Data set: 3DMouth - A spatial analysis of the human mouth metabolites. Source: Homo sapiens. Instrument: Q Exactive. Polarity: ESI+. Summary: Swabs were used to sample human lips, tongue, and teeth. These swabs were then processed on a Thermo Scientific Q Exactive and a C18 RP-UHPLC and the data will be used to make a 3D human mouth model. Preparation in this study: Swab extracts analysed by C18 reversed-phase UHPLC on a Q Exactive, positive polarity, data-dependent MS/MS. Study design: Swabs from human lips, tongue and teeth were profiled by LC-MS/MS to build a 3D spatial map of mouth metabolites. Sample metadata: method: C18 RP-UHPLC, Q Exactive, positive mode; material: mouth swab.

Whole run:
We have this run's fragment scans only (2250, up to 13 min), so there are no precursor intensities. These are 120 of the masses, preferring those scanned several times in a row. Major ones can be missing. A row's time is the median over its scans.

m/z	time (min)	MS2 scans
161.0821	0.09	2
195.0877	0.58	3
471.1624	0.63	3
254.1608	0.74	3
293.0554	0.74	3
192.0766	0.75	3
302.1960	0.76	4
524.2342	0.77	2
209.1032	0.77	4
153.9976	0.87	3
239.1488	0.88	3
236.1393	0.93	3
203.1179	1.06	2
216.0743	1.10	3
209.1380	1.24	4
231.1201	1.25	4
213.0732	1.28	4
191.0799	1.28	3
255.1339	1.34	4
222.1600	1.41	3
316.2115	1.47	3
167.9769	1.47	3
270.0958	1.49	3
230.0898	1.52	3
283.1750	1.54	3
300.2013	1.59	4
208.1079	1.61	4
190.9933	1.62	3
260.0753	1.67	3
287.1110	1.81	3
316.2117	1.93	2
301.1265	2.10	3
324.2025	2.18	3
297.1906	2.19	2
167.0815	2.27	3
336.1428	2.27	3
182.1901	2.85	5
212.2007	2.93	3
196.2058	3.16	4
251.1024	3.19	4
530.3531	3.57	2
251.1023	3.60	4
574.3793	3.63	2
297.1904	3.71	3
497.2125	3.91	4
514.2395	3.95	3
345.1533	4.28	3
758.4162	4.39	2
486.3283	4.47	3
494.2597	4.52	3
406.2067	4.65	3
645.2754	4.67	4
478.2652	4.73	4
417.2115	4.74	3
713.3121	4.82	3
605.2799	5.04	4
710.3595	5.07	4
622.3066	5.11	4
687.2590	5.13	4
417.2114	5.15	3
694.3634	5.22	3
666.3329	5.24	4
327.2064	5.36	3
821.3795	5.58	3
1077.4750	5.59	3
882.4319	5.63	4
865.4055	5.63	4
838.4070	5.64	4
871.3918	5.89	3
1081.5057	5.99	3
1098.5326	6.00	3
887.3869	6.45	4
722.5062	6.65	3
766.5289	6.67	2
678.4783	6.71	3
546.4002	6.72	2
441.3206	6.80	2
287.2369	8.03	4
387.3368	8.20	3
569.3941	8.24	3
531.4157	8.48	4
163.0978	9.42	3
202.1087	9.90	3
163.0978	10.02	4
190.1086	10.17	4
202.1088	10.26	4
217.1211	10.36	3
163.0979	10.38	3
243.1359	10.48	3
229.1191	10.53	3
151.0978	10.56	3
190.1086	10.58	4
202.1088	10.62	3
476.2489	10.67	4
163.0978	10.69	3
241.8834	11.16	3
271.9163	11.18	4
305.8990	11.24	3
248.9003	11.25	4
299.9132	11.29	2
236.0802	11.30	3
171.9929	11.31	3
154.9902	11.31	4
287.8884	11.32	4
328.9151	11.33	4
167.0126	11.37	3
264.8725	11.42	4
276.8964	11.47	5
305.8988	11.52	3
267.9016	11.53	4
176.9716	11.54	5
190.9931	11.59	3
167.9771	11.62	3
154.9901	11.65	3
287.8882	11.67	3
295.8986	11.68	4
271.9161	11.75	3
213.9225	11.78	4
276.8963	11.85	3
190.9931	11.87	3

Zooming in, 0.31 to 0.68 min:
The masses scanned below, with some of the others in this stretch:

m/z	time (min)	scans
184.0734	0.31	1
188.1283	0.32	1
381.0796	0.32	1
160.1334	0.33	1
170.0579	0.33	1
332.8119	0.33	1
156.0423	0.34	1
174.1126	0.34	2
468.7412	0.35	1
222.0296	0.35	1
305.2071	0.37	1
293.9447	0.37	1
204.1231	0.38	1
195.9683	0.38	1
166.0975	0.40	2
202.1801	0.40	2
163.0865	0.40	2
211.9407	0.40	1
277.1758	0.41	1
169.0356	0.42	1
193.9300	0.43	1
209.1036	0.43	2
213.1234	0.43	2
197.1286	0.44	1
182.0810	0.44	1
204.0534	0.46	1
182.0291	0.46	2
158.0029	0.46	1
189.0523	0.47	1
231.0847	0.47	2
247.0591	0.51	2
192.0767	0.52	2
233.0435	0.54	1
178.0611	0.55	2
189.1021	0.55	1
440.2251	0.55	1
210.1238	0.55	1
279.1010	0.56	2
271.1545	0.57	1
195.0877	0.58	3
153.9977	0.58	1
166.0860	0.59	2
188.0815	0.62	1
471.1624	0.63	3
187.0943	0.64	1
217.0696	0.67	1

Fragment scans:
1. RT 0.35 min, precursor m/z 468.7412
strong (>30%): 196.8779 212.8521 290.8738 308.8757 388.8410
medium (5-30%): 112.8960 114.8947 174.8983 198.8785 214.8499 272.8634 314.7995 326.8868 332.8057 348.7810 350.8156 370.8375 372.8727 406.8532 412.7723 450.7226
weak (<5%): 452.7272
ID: Likely inorganic or metal-containing ion.

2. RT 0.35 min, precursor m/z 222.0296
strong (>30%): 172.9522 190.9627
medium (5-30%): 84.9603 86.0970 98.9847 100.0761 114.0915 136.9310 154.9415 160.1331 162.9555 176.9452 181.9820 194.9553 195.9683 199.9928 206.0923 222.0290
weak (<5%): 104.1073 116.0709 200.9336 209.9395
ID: Best ion formula, uncertain: C5H14KNO4P+. This ion alone may not settle the call. Some main peaks are unassigned, so the spectrum may be mixed.

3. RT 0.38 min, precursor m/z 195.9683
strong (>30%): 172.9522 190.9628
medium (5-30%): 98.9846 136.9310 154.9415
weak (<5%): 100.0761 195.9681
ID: Likely inorganic or metal-containing ion.

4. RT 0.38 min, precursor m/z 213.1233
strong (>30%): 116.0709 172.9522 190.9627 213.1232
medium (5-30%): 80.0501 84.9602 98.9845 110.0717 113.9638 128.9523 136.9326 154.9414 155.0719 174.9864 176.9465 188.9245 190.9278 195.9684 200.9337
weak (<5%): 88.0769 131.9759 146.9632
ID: Best ion formula, uncertain: C10H17N2O3+. This scan alone may not settle the call. Some main peaks are unassigned, so the spectrum may be mixed.

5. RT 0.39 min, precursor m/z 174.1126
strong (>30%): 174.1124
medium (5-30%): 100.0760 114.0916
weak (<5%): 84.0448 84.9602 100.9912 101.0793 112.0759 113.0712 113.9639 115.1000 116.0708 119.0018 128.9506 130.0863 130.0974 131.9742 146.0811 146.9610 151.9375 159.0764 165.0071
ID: Likely formula C8H15NO3 ([M+H]+, ion C8H16NO3+).
Fragment ions:
- m/z 84.0448 C4H6NO+
- m/z 100.0760 C5H10NO+
- m/z 112.0759 C6H10NO+
- m/z 114.0916 C6H12NO+
- m/z 116.0708 C5H10NO2+
- m/z 130.0863 C6H12NO2+
- m/z 146.0811 C6H12NO3+
- m/z 174.1124 precursor
Chance of each structure for C8H15NO3 [M+H]+:
- 12% CC(=O)CC(C)NC(C)C(=O)O
- 88% other

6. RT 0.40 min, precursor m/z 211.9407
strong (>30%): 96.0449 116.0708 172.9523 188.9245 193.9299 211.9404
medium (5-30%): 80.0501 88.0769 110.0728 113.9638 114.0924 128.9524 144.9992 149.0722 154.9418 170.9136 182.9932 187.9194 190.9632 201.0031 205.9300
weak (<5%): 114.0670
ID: Probably not a sample metabolite as such: iron adduct ion, FeC3H7NO4Cl+. This scan alone may not settle the call.

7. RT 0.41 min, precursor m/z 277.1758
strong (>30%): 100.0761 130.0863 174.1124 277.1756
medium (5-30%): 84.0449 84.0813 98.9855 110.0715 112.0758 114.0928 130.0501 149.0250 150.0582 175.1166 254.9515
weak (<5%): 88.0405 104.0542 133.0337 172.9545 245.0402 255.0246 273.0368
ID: Likely formula C12H24N2O5 ([M+H]+, ion C12H25N2O5+). Class: Oxazinanes. This scan alone may not settle the call.
Fragment ions:
- m/z 84.0449 C4H6NO+
- m/z 84.0813 C5H10N+
- m/z 88.0405 C3H6NO2+
- m/z 100.0761 C5H10NO+
- m/z 112.0758 C6H10NO+
- m/z 114.0928 C6H12NO+
- m/z 130.0501 C5H8NO3+
- m/z 130.0863 C6H12NO2+
- m/z 174.1124 C8H16NO3+
- m/z 277.1756 precursor
Chance of each structure for C12H24N2O5 [M+H]+:
- 13% [O-][N+]1(CCOCC[N+]2([O-])CCOCC2)CCOCC1 (in silico)
- 3% 4-[2-(2-morpholin-4-yloxyethoxy)ethoxy]morpholine, C(CON1CCOCC1)OCCON1CCOCC1
- 84% other

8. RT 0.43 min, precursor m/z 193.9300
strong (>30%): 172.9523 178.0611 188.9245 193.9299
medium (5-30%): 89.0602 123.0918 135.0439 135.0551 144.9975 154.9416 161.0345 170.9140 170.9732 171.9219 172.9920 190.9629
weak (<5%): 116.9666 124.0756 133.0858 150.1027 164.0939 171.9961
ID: Probably not a sample metabolite as such: iron adduct ion, FeC3H5NO3Cl+.

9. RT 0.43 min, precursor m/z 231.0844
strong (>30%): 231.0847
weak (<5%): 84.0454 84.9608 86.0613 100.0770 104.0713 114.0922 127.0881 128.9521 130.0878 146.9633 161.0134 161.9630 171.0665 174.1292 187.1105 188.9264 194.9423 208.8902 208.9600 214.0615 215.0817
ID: Best ion formula, uncertain: C9H12N4NaO2+. This ion alone may not settle the call.

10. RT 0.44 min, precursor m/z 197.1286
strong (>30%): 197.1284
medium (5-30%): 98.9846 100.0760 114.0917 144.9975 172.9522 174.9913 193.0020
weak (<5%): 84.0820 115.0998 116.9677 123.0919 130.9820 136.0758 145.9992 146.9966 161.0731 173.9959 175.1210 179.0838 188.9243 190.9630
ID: Best ion formula, uncertain: C10H17N2O2+. This scan alone may not settle the call.

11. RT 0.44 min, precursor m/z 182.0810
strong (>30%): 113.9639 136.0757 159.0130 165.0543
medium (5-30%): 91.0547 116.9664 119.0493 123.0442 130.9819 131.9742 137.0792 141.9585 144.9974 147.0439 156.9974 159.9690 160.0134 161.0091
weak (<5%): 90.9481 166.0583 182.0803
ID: Composition C9H12NO3+; not identified further. This scan alone may not settle the call. Some main peaks are unassigned, so the spectrum may be mixed.

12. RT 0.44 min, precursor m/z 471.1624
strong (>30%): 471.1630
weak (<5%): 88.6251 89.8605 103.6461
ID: Best ion formula, uncertain: C20H32KO10+. This ion alone may not settle the call.

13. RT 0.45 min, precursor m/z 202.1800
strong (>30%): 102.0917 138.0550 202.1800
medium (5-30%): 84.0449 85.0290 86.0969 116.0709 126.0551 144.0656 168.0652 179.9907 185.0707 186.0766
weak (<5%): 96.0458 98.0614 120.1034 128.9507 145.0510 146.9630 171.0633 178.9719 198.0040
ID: Best ion formula, uncertain: C11H24NO2+.

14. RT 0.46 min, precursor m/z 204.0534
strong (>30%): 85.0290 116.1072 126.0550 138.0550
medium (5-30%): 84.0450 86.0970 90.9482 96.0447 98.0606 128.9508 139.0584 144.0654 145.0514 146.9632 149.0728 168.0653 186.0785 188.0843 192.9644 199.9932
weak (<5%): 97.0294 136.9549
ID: Best ion formula, uncertain: C8H11KN3O+. This ion alone may not settle the call.

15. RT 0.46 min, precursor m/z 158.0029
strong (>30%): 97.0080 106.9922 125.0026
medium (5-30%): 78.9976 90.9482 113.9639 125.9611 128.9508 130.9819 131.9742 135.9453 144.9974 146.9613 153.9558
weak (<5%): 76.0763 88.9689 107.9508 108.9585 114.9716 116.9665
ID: Likely inorganic or metal-containing ion. This scan alone may not settle the call.

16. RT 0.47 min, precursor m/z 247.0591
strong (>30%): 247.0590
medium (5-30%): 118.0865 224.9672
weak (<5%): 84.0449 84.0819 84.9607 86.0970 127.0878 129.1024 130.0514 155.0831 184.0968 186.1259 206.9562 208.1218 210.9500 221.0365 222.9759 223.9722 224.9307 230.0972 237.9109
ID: Best ion formula, uncertain: C9H12KN4O2+. This ion alone may not settle the call.

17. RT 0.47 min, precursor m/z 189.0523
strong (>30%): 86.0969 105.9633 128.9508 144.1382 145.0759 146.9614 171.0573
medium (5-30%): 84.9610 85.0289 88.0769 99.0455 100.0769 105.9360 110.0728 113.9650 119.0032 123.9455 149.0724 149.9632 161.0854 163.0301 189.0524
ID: Fragments with one fitting formula: 99.0455 C5H7O2+, 85.0289 C4H5O2+.

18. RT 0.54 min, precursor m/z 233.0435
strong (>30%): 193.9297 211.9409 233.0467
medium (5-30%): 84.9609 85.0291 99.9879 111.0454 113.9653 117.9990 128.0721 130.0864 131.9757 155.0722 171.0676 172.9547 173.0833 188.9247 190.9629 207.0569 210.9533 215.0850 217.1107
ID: Likely inorganic or metal-containing ion. This scan alone may not settle the call.

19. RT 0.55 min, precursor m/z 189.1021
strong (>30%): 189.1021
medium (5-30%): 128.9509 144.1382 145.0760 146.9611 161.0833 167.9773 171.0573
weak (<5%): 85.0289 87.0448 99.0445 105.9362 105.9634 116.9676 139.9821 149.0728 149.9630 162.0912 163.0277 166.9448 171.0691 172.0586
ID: Likely formula C11H12N2O ([M+H]+, ion C11H13N2O+).

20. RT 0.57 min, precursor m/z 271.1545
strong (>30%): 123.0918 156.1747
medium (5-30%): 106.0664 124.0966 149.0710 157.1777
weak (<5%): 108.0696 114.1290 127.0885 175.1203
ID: Best ion formula, uncertain: C15H19N4O+.
Fragment ions:
- m/z 106.0664 C7H8N+
- m/z 123.0918 C7H11N2+
- m/z 149.0710 C8H9N2O+
Chance of each structure for C15H18N4O [M+H]+:
- 45% 1,3-bis(5-amino-2-methylphenyl)urea, Cc1ccc(N)cc1NC(=O)Nc1cc(N)ccc1C
- 5% 1,3-bis(3-amino-4-methylphenyl)urea, Cc1ccc(NC(=O)Nc2ccc(C)c(N)c2)cc1N
- 3% 1,3-bis(3-amino-2-methylphenyl)urea, Cc1c(N)cccc1NC(=O)Nc1cccc(N)c1C
- 47% other

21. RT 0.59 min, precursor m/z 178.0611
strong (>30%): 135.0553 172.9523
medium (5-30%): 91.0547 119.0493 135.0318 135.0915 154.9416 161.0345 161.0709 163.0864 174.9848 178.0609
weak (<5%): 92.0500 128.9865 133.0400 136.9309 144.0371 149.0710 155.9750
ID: Composition C8H8N3O2+; not identified further.

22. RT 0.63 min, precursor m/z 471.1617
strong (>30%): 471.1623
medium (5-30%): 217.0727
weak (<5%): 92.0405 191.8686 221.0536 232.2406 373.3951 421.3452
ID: Composition C20H32KO10+; not identified further. This ion alone may not settle the call.

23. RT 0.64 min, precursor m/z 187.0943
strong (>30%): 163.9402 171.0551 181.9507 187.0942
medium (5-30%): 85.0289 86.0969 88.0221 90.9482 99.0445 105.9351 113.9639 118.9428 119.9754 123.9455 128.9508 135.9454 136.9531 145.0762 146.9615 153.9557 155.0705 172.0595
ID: Likely inorganic or metal-containing ion. This scan alone may not settle the call.

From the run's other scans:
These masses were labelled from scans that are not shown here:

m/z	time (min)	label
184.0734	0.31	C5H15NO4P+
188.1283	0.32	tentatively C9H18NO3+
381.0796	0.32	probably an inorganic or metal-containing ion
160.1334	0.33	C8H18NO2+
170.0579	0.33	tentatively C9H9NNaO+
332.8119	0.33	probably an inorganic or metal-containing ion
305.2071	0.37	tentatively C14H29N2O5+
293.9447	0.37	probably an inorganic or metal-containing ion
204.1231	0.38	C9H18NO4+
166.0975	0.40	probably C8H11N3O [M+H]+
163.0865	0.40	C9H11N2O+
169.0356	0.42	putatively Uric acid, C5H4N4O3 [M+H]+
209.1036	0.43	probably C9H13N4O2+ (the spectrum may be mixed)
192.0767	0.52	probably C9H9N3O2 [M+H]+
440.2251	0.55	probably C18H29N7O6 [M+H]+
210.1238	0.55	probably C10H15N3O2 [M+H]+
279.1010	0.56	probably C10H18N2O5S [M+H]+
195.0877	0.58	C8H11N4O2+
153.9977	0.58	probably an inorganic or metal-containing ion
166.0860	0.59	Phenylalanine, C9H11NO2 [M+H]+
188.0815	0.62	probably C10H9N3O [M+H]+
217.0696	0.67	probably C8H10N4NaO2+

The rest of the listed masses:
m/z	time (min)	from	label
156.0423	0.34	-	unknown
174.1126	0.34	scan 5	probably C8H15NO3 [M+H]+
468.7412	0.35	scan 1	probably an inorganic or metal-containing ion
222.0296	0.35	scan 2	tentatively C5H14KNO4P+ (the spectrum may be mixed)
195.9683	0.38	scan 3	probably an inorganic or metal-containing ion
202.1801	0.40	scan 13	tentatively C11H24NO2+
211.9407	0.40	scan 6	probably an iron adduct ion
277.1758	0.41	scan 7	probably C12H24N2O5 [M+H]+
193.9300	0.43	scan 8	probably an iron adduct ion
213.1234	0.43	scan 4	tentatively C10H17N2O3+ (the spectrum may be mixed)
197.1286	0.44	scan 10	tentatively C10H17N2O2+
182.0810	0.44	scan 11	probably C9H12NO3+ (the spectrum may be mixed)
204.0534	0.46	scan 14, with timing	probably [M+K]+ of the molecule that gives 166.0975 (C8H11N3O)
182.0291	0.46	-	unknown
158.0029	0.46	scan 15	probably an inorganic or metal-containing ion
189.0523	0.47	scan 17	unknown
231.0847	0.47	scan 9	tentatively C9H12N4NaO2+
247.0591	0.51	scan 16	tentatively C9H12KN4O2+
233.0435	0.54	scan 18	probably an inorganic or metal-containing ion
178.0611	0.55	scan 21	probably C8H8N3O2+
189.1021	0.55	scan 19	probably C11H12N2O [M+H]+
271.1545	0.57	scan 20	tentatively C15H19N4O+
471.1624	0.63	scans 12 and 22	tentatively C20H32KO10+
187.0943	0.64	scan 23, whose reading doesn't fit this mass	unknown

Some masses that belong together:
- At 0.40 min, 2 masses probably come from one molecule, C8H11N3O: 166.0975 [M+H]+ and 204.0534 [M+K]+.